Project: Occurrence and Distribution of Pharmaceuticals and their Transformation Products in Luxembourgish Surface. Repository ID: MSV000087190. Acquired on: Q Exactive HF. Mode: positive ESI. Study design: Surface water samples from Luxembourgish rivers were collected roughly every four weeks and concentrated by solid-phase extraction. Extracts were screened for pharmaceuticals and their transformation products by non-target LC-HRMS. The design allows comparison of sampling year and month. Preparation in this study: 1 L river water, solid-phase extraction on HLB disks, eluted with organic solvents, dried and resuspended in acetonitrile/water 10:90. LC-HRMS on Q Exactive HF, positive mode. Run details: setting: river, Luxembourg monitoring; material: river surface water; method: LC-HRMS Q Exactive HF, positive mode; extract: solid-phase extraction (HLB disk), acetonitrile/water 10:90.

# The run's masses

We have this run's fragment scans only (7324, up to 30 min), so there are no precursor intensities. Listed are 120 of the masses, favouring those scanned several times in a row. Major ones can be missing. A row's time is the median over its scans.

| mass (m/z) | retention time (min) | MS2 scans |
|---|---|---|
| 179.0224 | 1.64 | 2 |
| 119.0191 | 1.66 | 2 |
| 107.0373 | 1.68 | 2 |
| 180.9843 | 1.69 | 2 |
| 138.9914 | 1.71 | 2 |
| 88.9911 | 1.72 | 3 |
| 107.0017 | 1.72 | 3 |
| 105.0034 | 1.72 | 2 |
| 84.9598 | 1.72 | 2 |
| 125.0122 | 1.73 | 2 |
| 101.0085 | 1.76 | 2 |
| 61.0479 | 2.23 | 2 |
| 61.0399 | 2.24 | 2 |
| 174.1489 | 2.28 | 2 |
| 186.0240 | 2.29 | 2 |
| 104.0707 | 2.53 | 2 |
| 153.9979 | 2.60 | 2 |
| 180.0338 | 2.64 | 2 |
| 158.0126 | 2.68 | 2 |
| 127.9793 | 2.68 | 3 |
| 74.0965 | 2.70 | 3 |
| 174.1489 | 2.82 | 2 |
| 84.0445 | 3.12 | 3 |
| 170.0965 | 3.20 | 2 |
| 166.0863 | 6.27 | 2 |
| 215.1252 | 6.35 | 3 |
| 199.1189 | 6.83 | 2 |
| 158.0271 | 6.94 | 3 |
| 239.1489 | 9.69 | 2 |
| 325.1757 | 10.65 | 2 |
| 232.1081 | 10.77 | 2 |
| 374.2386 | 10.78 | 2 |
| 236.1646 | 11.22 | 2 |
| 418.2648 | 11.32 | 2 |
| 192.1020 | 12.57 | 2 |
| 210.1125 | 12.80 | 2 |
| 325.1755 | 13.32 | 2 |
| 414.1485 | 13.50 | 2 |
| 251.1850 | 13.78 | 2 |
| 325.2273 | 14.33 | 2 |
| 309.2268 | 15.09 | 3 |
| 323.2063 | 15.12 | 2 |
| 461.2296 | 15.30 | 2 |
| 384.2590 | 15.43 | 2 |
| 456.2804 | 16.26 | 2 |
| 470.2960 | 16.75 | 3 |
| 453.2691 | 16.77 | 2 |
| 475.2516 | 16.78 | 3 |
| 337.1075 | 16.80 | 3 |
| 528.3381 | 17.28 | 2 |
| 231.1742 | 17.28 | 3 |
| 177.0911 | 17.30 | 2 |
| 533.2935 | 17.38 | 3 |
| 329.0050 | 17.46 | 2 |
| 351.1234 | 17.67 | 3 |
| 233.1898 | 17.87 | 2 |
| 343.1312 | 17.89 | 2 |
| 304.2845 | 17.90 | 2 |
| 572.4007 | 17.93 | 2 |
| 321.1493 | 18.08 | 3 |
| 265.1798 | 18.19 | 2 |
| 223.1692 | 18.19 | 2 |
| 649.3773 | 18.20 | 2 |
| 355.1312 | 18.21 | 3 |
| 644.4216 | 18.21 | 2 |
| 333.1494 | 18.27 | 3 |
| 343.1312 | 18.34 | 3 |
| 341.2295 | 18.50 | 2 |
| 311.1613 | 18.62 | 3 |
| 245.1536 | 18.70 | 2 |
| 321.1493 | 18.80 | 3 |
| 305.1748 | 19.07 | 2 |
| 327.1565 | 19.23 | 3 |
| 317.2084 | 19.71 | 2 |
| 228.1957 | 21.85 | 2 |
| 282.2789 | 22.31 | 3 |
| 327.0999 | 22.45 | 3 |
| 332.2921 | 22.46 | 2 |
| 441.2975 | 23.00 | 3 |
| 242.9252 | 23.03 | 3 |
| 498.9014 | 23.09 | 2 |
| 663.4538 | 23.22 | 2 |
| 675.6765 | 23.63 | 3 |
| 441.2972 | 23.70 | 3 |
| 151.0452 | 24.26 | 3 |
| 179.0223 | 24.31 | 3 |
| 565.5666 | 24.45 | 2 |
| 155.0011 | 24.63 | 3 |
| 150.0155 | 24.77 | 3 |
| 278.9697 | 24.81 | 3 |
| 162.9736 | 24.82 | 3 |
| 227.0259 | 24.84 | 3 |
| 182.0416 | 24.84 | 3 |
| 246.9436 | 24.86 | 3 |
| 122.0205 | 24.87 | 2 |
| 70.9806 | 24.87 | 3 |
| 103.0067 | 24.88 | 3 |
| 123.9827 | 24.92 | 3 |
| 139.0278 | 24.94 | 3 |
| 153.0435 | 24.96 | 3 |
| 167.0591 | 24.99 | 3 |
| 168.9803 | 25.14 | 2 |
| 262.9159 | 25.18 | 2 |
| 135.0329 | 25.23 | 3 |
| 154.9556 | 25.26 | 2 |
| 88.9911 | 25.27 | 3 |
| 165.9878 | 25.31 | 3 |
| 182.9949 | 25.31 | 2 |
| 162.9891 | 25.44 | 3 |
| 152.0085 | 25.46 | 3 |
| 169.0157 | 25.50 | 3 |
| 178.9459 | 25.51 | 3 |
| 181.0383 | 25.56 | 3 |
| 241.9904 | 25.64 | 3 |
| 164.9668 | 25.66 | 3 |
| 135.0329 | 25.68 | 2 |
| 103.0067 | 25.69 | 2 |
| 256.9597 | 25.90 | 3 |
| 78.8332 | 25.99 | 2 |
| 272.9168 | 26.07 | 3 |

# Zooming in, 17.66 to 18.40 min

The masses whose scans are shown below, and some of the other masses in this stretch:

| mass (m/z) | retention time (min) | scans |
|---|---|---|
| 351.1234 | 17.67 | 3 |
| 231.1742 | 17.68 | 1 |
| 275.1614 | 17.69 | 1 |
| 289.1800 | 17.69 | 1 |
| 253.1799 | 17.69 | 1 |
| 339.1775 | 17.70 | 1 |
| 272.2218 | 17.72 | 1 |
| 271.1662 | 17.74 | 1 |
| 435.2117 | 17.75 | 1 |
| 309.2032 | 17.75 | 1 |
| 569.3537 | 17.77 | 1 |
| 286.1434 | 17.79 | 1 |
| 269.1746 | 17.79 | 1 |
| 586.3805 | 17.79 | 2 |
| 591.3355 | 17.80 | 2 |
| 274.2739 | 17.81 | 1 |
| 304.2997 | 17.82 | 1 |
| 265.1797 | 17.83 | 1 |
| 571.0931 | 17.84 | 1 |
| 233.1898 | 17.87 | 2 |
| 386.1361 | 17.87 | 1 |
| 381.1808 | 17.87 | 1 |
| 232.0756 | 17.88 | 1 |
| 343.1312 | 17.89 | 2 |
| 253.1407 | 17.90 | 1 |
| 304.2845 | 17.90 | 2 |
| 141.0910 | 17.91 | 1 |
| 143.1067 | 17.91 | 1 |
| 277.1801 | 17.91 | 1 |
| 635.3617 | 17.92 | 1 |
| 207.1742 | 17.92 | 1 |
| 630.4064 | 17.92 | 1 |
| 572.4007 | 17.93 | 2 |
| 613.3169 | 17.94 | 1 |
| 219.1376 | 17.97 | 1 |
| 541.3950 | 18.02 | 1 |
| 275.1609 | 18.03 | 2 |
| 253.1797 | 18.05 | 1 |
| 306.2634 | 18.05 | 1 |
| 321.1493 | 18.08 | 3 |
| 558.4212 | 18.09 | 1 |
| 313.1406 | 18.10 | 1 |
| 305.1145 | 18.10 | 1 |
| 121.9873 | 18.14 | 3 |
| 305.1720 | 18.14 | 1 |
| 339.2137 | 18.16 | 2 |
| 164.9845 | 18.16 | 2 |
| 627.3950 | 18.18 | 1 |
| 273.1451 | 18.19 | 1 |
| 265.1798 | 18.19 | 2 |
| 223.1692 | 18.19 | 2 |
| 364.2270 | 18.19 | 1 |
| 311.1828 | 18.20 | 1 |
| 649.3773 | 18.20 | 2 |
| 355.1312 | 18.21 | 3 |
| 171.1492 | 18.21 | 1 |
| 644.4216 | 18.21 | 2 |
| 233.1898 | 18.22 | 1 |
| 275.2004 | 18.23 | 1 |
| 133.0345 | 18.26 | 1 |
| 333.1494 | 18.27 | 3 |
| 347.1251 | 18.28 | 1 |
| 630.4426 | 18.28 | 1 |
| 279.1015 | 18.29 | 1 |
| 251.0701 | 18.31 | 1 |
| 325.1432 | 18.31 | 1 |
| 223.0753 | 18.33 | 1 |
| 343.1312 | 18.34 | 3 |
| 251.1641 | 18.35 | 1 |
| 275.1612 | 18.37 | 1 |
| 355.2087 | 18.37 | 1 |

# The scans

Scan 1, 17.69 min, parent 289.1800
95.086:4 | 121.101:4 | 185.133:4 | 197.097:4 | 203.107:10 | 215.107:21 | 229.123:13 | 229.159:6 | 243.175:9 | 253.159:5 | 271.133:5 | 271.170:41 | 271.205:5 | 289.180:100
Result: Ion formula C18H25O3+; adduct and structure open. (p = 0.99).
Peaks: m/z 289.180 C18H25O3+ (precursor); m/z 271.170 C18H23O2+ (loss of H2O); m/z 253.159 C18H21O+ (loss of 2 H2O); m/z 243.175 C17H23O+ (loss of CH2O2); m/z 229.159 C16H21O+ (loss of C2H4O2); m/z 229.123 C15H17O2+ (loss of C3H8O); m/z 215.107 C14H15O2+ (loss of C4H10O); m/z 203.107 C13H15O2+ (loss of C5H10O); m/z 185.133 C14H17+; m/z 121.101 C9H13+; m/z 95.086 C7H11+

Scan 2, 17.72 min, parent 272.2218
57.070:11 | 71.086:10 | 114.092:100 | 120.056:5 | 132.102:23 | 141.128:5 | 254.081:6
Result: C15H30NO3+; most likely C15H29NO3 as [M+H]+. No structure assigned. (p = 0.99).
Peaks: m/z 141.128 C9H17O+; m/z 132.102 C6H14NO2+; m/z 114.092 C6H12NO+; m/z 71.086 C5H11+; m/z 57.070 C4H9+
Structure candidates for C15H29NO3 [M+H]+, most likely first: 6-(7-methyloctanoylamino)hexanoic acid, CC(C)CCCCCC(=O)NCCCCCC(=O)O 0.10; not listed 0.90

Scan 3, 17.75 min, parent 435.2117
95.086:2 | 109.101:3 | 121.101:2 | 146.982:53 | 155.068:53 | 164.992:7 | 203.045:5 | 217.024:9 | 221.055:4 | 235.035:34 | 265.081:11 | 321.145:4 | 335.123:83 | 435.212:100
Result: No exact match. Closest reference: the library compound, CCCCOCCOP(=O)(OCCOCCCC)OCCOCCC(C)O ([M+Na]+ 437.2275), shifted by -2.0157 (-H2). So [M+Na]+ of C18H37O8P. Reads as two fewer hydrogens (one more ring or double bond). The formula is firmer than the structure.
Peaks: m/z 435.212 C18H37NaO8P+ (precursor); m/z 335.123 C12H25NaO7P+; m/z 321.145 C12H27NaO6P+; m/z 235.035 C6H13NaO6P+; m/z 221.055 C6H15NaO5P+; m/z 217.024 C6H11NaO5P+; m/z 203.045 C6H13NaO4P+; m/z 164.992 C2H7NaO5P+; m/z 155.068 C6H12NaO3+; m/z 146.982 C2H5NaO4P+

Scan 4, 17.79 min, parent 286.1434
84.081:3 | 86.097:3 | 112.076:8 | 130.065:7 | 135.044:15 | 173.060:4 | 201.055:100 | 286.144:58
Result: [M+H]+, C17H19NO3, O=C(C=CC=Cc1ccc2c(c1)OCO2)N1CCCCC1, Piperine [level 2].
Peaks: m/z 286.144 C17H20NO3+ (precursor); m/z 201.055 C12H9O3+ (piece *C(=O)C=CC=Cc1ccc2c(c1)OCO2); m/z 173.060 C11H9O2+ (piece *C=CC=Cc1ccc2c(c1)OCO2); m/z 135.044 C8H7O2+; m/z 112.076 C6H10NO+ (piece *C(=O)N1CCCCC1); m/z 86.097 C5H12N+ (piece *N1CCCCC1); m/z 84.081 C5H10N+ tetrahydropyridinium (piperidine type)

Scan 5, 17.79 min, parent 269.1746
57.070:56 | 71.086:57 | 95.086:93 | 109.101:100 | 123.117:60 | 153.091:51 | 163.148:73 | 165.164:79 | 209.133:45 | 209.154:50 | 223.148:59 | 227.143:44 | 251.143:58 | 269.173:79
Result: Ion formula C15H25O4+; adduct and structure open. (p = 0.98).
Peaks: m/z 269.173 C15H25O4+ (precursor); m/z 209.154 C13H21O2+ (loss of C2H4O2); m/z 165.164 C12H21+; m/z 163.148 C12H19+; m/z 153.091 C9H13O2+; m/z 123.117 C9H15+; m/z 109.101 C8H13+; m/z 95.086 C7H11+; m/z 71.086 C5H11+; m/z 57.070 C4H9+

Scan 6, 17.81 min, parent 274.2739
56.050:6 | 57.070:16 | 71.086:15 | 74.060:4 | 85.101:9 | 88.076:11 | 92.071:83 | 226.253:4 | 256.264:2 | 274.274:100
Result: C16H36NO2+; most likely C16H35NO2 as [M+H]+. No structure assigned. (p = 0.76).
Peaks: m/z 274.274 C16H36NO2+ (precursor); m/z 226.253 C15H32N+ (loss of CH4O2); m/z 92.071 C3H10NO2+; m/z 88.076 C4H10NO+; m/z 85.101 C6H13+; m/z 74.060 C3H8NO+; m/z 71.086 C5H11+; m/z 57.070 C4H9+; m/z 56.050 C3H6N+

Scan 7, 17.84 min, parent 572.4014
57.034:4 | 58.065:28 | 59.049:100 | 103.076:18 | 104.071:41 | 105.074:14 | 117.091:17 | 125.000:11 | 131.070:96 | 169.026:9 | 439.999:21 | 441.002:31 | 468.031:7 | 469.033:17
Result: Ion formula C27H58NO11+; adduct and structure open. (p = 1.00).
Peaks: m/z 131.070 C6H11O3+; m/z 117.091 C6H13O2+; m/z 103.076 C5H11O2+; m/z 59.049 C3H7O+; m/z 57.034 C3H5O+

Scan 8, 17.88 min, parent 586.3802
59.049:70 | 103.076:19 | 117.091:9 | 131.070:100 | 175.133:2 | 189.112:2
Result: C27H56NO12+; most likely C27H52O12 as [M+NH4]+. No structure assigned. (p = 0.96).
Peaks: m/z 131.070 C6H11O3+; m/z 117.091 C6H13O2+; m/z 103.076 C5H11O2+; m/z 59.049 C3H7O+

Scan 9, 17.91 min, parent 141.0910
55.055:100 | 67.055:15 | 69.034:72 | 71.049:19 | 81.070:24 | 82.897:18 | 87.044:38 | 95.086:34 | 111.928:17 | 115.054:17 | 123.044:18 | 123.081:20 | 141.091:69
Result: Ion formula C8H13O2+; adduct and structure open. (p = 1.00).
Peaks: m/z 141.091 C8H13O2+ (precursor); m/z 123.081 C8H11O+ (loss of H2O); m/z 95.086 C7H11+ (loss of CH2O2); m/z 87.044 C4H7O2+ (loss of C4H6); m/z 81.070 C6H9+ (loss of C2H4O2); m/z 71.049 C4H7O+ (loss of C4H6O); m/z 69.034 C4H5O+ (loss of C4H8O); m/z 67.055 C5H7+ (loss of C3H6O2); m/z 55.055 C4H7+ (loss of C4H6O2)

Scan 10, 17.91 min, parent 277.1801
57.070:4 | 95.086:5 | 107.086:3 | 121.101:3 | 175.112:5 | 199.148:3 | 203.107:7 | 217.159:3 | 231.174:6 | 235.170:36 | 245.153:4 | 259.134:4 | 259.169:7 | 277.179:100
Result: Ion formula C17H25O3+; adduct and structure open. (p = 0.99).
Peaks: m/z 277.179 C17H25O3+ (precursor); m/z 259.169 C17H23O2+ (loss of H2O); m/z 235.170 C15H23O2+ (loss of C2H2O); m/z 231.174 C16H23O+ (loss of CH2O2); m/z 217.159 C15H21O+ (loss of C2H4O2); m/z 203.107 C13H15O2+ (loss of C4H10O); m/z 199.148 C15H19+ (loss of C2H6O3); m/z 175.112 C12H15O+; m/z 121.101 C9H13+; m/z 107.086 C8H11+; m/z 95.086 C7H11+; m/z 57.070 C4H9+

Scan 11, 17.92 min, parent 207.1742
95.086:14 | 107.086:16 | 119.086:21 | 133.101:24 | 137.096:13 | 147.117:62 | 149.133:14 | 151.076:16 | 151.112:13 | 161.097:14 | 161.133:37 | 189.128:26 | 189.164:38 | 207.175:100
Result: Ion formula C14H23O+; adduct and structure open. (p = 1.00).
Peaks: m/z 207.175 C14H23O+ (precursor); m/z 189.164 C14H21+ (loss of H2O); m/z 161.133 C12H17+ (loss of C2H6O); m/z 151.112 C10H15O+ (loss of C4H8); m/z 149.133 C11H17+ (loss of C3H6O); m/z 147.117 C11H15+ (loss of C3H8O); m/z 137.096 C9H13O+ (loss of C5H10); m/z 133.101 C10H13+ (loss of C4H10O); m/z 119.086 C9H11+ (loss of C5H12O); m/z 107.086 C8H11+; m/z 95.086 C7H11+

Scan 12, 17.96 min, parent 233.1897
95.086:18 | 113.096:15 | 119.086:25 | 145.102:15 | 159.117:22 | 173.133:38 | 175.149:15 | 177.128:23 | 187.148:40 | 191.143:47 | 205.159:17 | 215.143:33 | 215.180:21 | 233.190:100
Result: Ion formula C16H25O+; adduct and structure open. (p = 1.00).
Peaks: m/z 233.190 C16H25O+ (precursor); m/z 215.180 C16H23+ (loss of H2O); m/z 205.159 C14H21O+ (loss of C2H4); m/z 191.143 C13H19O+ (loss of C3H6); m/z 187.148 C14H19+ (loss of C2H6O); m/z 177.128 C12H17O+ (loss of C4H8); m/z 175.149 C13H19+ (loss of C3H6O); m/z 173.133 C13H17+ (loss of C3H8O); m/z 159.117 C12H15+ (loss of C4H10O); m/z 145.102 C11H13+ (loss of C5H12O); m/z 119.086 C9H11+; m/z 113.096 C7H13O+; m/z 95.086 C7H11+

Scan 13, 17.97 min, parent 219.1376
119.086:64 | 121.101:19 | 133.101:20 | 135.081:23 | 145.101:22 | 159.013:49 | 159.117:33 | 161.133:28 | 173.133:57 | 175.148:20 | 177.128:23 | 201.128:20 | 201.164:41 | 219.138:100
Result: Ion formula C14H19O2+; adduct and structure open. (p = 0.99).
Peaks: m/z 219.138 C14H19O2+ (precursor); m/z 201.128 C14H17O+ (loss of H2O); m/z 177.128 C12H17O+ (loss of C2H2O); m/z 175.148 C13H19+ (loss of CO2); m/z 173.133 C13H17+ (loss of CH2O2); m/z 161.133 C12H17+ (loss of C2H2O2); m/z 159.117 C12H15+ (loss of C2H4O2); m/z 145.101 C11H13+ (loss of C3H6O2); m/z 135.081 C9H11O+ (loss of C5H8O); m/z 133.101 C10H13+ (loss of C4H6O2); m/z 121.101 C9H13+ (loss of C5H6O2); m/z 119.086 C9H11+

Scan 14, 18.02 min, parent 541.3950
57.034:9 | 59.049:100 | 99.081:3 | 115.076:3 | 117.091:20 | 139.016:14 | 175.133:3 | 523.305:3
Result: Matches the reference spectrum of PPG (9). Formula C27H56O10, ion [M+H]+, structure C(C)(O)COC(C)COC(C)COC(C)COC(C)COC(C)COC(C)COC(C)COC(C)CO. Isomers are not excluded. Belongs to Organic oxygen compounds > Organooxygen compounds.
Peaks: m/z 175.133 C9H19O3+; m/z 117.091 C6H13O2+; m/z 115.076 C6H11O2+; m/z 99.081 C6H11O+; m/z 59.049 C3H7O+; m/z 57.034 C3H5O+

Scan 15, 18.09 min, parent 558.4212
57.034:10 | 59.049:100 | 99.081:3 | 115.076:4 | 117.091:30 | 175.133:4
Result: Comes out with scan 14, and the two masses fit one molecule, C27H56O10, as [M+H]+ there and [M+NH4]+ here. PPG (9), CC(O)COC(C)COC(C)COC(C)COC(C)COC(C)COC(C)COC(C)COC(C)CO; C27H56O10, [M+NH4]+. No standard was run. (p = 0.97). Likely class: Organooxygen compounds.
Peaks: m/z 175.133 C9H19O3+; m/z 117.091 C6H13O2+; m/z 115.076 C6H11O2+; m/z 59.049 C3H7O+; m/z 57.034 C3H5O+
Structure candidates for C27H56O10 [M+NH4]+, most likely first: PPG (9), CC(O)COC(C)COC(C)COC(C)COC(C)COC(C)COC(C)COC(C)COC(C)CO 0.97; not listed 0.03

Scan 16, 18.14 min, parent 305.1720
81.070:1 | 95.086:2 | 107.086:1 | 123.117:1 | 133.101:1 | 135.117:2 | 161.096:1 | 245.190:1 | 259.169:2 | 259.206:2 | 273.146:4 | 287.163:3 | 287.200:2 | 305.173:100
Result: Ion formula C16H26NaO4+; adduct and structure open. This ion alone may not settle the call. (p = 0.92).
Peaks: m/z 305.173 C16H26NaO4+ (precursor); m/z 287.163 C16H24NaO3+ (loss of H2O); m/z 273.146 C15H22NaO3+ (loss of CH4O); m/z 161.096 C11H13O+; m/z 135.117 C10H15+; m/z 133.101 C10H13+; m/z 123.117 C9H15+; m/z 107.086 C8H11+; m/z 95.086 C7H11+; m/z 81.070 C6H9+

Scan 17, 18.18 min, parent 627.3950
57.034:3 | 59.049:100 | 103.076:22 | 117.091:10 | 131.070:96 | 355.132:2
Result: Ion formula C30H59O13+; adduct and structure open. (p = 0.91).
Peaks: m/z 131.070 C6H11O3+; m/z 117.091 C6H13O2+; m/z 103.076 C5H11O2+; m/z 59.049 C3H7O+

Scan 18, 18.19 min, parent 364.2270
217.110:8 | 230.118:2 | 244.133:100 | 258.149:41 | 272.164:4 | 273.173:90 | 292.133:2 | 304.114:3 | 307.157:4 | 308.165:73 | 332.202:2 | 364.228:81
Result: Best ion formula, uncertain: C24H30NO2+. (p = 0.84).
Peaks: m/z 364.228 C24H30NO2+ (precursor); m/z 308.165 C20H22NO2+ (loss of C4H8); m/z 273.173 C17H23NO2+•; m/z 258.149 C16H20NO2+; m/z 244.133 C15H18NO2+

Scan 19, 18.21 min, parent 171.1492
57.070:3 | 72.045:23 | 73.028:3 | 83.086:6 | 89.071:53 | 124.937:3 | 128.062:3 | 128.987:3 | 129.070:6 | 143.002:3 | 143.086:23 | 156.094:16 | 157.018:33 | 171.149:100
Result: C9H19N2O+; most likely C9H18N2O as [M+H]+. No structure assigned. (p = 0.95).
Peaks: m/z 171.149 C9H19N2O+ (precursor); m/z 89.071 C3H9N2O+ (loss of C6H10); m/z 83.086 C6H11+ (loss of C3H8N2O); m/z 72.045 C3H6NO+ (loss of C6H13N); m/z 57.070 C4H9+
Structure candidates for C9H18N2O [M+H]+, most likely first: 3-Cyclohexyl-1,1-dimethylurea, CN(C)C(=O)NC1CCCCC1 0.31; not listed 0.69

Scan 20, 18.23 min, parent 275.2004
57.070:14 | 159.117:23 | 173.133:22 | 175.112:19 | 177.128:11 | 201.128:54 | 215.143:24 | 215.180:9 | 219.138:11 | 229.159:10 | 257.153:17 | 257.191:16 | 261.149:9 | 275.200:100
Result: Ion formula C18H27O2+; adduct and structure open. (p = 1.00).
Peaks: m/z 275.200 C18H27O2+ (precursor); m/z 257.191 C18H25O+ (loss of H2O); m/z 229.159 C16H21O+ (loss of C2H6O); m/z 219.138 C14H19O2+ (loss of C4H8); m/z 215.180 C16H23+ (loss of C2H4O2); m/z 215.143 C15H19O+ (loss of C3H8O); m/z 201.128 C14H17O+ (loss of C4H10O); m/z 177.128 C12H17O+ (loss of C6H10O); m/z 175.112 C12H15O+; m/z 173.133 C13H17+; m/z 159.117 C12H15+; m/z 57.070 C4H9+

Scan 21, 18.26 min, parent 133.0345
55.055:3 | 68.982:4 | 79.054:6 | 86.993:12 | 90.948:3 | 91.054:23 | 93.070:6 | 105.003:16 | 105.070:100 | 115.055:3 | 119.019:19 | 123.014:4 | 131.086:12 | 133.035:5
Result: Likely magnesium adduct ion: MgC3H9O4+. This scan alone may not settle the call. (p = 0.81)

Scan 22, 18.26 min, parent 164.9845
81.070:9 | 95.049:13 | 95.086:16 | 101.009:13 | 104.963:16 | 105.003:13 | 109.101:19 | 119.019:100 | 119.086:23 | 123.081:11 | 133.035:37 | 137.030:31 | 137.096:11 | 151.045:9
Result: Neutral losses: C2H4O2 to 104.963. No formula scored well. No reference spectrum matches.

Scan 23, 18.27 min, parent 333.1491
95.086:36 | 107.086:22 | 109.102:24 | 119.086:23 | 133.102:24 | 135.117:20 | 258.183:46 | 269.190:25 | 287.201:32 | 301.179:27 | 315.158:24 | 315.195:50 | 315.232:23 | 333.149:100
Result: Low-mass fragments fit 135.117 C10H15+, 133.102 C10H13+, 119.086 C9H11+, 109.102 C8H13+, 107.086 C8H11+, 95.086 C7H11+. No formula scored well. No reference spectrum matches.

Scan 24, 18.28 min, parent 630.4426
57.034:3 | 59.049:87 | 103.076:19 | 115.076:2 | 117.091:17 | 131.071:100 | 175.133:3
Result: C30H64NO12+; most likely C30H60O12 as [M+NH4]+. No structure assigned. (p = 0.96).
Peaks: m/z 131.071 C6H11O3+; m/z 117.091 C6H13O2+; m/z 103.076 C5H11O2+; m/z 59.049 C3H7O+
Structure candidates for C30H60O12 [M+NH4]+, most likely first: CC(O)COC(C)COC(C)COC(C)COC(C)COC(C)COC(C)COC(C)COC(C)COC(C)C(=O)O (in silico) 0.11; CC(O)COC(C)COC(C)COC(C)COC(C)COC(C)COC(C)COC(C)COC(C)COCCC(=O)O 0.04; not listed 0.85

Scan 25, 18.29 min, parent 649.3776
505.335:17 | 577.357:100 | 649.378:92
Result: Best ion formula, uncertain: C30H58NaO13+. (p = 0.52).
Peaks: m/z 649.378 C30H58NaO13+ (precursor); m/z 577.357 C27H54NaO11+ (loss of C3H4O2); m/z 505.335 C24H50NaO9+

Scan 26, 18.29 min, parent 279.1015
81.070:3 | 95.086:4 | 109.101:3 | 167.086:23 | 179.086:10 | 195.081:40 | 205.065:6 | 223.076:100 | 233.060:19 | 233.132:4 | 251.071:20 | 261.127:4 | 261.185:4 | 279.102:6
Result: Ion formula C18H15O3+; adduct and structure open. (p = 0.99).
Peaks: m/z 279.102 C18H15O3+ (precursor); m/z 251.071 C16H11O3+ (loss of C2H4); m/z 233.060 C16H9O2+ (loss of C2H6O); m/z 223.076 C15H11O2+ (loss of C3H4O); m/z 205.065 C15H9O+ (loss of C3H6O2); m/z 195.081 C14H11O+ (loss of C4H4O2); m/z 179.086 C14H11+; m/z 167.086 C13H11+

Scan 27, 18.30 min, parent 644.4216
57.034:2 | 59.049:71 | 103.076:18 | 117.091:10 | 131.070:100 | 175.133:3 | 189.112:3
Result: C30H62NO13+; most likely C30H58O13 as [M+NH4]+. No structure assigned. (p = 0.89).
Peaks: m/z 131.070 C6H11O3+; m/z 117.091 C6H13O2+; m/z 103.076 C5H11O2+; m/z 59.049 C3H7O+

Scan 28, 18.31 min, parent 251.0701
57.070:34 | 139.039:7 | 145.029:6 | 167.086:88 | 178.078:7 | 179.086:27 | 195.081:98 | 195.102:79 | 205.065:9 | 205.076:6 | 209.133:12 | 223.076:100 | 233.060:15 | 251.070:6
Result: Ion formula C16H11O3+; adduct and structure open. (p = 0.99).
Peaks: m/z 251.070 C16H11O3+ (precursor); m/z 233.060 C16H9O2+ (loss of H2O); m/z 223.076 C15H11O2+ (loss of CO); m/z 205.065 C15H9O+ (loss of CH2O2); m/z 195.081 C14H11O+ (loss of C2O2); m/z 179.086 C14H11+ (loss of C2O3); m/z 167.086 C13H11+ (loss of C3O3); m/z 145.029 C9H5O2+

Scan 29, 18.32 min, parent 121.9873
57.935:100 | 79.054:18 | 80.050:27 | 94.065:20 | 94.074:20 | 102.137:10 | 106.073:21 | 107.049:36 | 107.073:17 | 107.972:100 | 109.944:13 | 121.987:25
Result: Reads as inorganic or metal-containing ion. This scan alone may not settle the call. (p = 0.78)

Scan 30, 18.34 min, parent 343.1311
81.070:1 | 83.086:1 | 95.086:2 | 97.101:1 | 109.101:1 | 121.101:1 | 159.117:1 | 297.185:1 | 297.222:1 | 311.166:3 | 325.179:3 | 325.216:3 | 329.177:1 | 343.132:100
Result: Best ion formula, uncertain: C21H20NaO3+. This ion alone may not settle the call. (p = 0.61).
Peaks: m/z 343.132 C21H20NaO3+ (precursor); m/z 159.117 C12H15+; m/z 121.101 C9H13+; m/z 109.101 C8H13+; m/z 97.101 C7H13+; m/z 95.086 C7H11+; m/z 83.086 C6H11+; m/z 81.070 C6H9+

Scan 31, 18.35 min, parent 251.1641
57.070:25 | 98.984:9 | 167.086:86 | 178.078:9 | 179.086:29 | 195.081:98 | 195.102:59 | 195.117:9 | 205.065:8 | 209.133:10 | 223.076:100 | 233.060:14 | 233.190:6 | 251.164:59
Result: C15H23O3+; most likely C15H22O3 as [M+H]+. No structure assigned.

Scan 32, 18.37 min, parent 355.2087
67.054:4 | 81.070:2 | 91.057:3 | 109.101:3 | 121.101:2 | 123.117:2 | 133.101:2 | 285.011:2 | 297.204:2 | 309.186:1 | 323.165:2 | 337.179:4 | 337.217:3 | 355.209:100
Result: Low-mass fragments fit 133.101 C10H13+, 123.117 C9H15+, 121.101 C9H13+, 109.101 C8H13+, 81.070 C6H9+, 67.054 C5H7+. No formula scored well. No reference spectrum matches.

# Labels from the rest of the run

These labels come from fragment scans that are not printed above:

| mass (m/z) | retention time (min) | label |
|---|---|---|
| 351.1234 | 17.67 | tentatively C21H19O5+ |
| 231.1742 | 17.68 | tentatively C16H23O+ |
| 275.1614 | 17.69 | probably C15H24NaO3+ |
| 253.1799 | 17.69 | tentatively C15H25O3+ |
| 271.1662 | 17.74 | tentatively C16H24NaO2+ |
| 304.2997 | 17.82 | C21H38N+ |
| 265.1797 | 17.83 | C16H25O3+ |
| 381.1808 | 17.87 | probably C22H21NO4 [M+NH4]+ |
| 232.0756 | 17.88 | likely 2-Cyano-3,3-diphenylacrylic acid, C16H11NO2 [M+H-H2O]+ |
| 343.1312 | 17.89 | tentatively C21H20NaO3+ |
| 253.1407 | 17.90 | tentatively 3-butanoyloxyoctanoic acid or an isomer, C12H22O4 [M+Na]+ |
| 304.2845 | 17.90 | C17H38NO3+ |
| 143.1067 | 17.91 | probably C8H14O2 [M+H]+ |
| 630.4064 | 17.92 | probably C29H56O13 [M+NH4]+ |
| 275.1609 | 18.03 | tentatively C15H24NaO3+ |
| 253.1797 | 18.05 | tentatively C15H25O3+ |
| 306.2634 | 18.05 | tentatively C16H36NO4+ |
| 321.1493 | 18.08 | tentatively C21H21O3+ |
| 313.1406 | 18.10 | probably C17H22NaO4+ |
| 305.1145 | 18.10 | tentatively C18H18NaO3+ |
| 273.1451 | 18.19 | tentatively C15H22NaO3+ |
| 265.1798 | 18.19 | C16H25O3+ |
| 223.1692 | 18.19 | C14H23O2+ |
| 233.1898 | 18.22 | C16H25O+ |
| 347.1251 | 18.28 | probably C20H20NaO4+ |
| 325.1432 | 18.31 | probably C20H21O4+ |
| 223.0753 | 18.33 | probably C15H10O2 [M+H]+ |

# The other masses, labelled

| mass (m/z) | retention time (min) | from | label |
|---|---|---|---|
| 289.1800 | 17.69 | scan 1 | C18H25O3+ |
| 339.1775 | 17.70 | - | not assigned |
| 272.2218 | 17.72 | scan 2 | probably C15H29NO3 [M+H]+ |
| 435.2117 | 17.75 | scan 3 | probably C18H37O8P [M+Na]+ |
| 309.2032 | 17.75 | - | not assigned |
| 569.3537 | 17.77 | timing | probably [M+H]+ of the molecule that gives 586.3805 (C27H52O12) |
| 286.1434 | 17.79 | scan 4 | putatively Piperine, C17H19NO3 [M+H]+ |
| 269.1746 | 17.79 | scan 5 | C15H25O4+ |
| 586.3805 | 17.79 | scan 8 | probably C27H52O12 [M+NH4]+ |
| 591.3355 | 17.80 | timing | probably [M+Na]+ of the molecule that gives 586.3805 (C27H52O12) |
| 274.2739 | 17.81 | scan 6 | probably C16H35NO2 [M+H]+ |
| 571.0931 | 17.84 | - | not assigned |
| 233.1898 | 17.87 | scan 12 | C16H25O+ |
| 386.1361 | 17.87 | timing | probably [M+Na]+ of the molecule that gives 381.1808 (C22H21NO4) |
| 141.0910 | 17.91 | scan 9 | C8H13O2+ |
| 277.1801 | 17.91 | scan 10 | C17H25O3+ |
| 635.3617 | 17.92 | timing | probably [M+Na]+ of the molecule that gives 630.4064 (C29H56O13) |
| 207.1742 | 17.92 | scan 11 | C14H23O+ |
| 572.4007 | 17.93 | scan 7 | C27H58NO11+ |
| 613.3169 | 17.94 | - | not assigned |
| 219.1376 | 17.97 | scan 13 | C14H19O2+ |
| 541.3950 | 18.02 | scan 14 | putatively PPG (9), C27H56O10 [M+H]+, usually a lab contaminant |
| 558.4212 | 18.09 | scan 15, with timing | probably [M+NH4]+ of the molecule that gives 541.3950 (putatively PPG (9)), usually a lab contaminant |
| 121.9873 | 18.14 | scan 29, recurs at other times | probably an inorganic or metal-containing ion (perhaps background, or a peak's tail) |
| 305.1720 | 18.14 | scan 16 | probably C16H26NaO4+ |
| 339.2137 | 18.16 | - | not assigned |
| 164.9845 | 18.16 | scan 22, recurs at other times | not assigned (perhaps background, or a peak's tail) |
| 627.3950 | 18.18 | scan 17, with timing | probably [M+H]+ of the molecule that gives 644.4216 (C30H58O13) |
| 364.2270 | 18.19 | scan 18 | tentatively C24H30NO2+ |
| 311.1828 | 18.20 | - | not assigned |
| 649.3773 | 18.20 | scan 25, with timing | probably [M+Na]+ of the molecule that gives 644.4216 (C30H58O13) |
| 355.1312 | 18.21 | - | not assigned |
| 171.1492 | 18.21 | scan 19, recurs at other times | probably C9H18N2O [M+H]+ (perhaps background, or a peak's tail) |
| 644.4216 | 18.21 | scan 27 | probably C30H58O13 [M+NH4]+ |
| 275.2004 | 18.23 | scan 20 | C18H27O2+ |
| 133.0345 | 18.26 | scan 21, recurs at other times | probably a magnesium adduct ion (perhaps background, or a peak's tail) |
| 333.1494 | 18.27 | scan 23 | not assigned |
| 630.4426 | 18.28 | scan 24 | probably C30H60O12 [M+NH4]+ |
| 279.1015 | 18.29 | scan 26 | C18H15O3+ |
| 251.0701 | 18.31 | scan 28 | C16H11O3+ |
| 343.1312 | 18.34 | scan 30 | tentatively C21H20NaO3+ |
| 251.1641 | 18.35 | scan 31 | probably C15H22O3 [M+H]+ |
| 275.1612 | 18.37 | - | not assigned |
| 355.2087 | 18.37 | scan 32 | not assigned |

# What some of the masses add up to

- At 17.79 min, 3 masses probably come from one molecule, C27H52O12: 586.3805 [M+NH4]+, 569.3537 [M+H]+ and 591.3355 [M+Na]+.
- At 17.87 min, 2 masses probably come from one molecule, C22H21NO4: 381.1808 [M+NH4]+ and 386.1361 [M+Na]+.
- At 17.92 min, 2 masses probably come from one molecule, C29H56O13: 630.4064 [M+NH4]+ and 635.3617 [M+Na]+.
- At 18.02 min, 2 masses probably come from one molecule, putatively PPG (9) (C27H56O10), usually a lab contaminant: 541.3950 [M+H]+ and 558.4212 [M+NH4]+.
- At 18.21 min, 3 masses probably come from one molecule, C30H58O13: 644.4216 [M+NH4]+, 627.3950 [M+H]+ and 649.3773 [M+Na]+.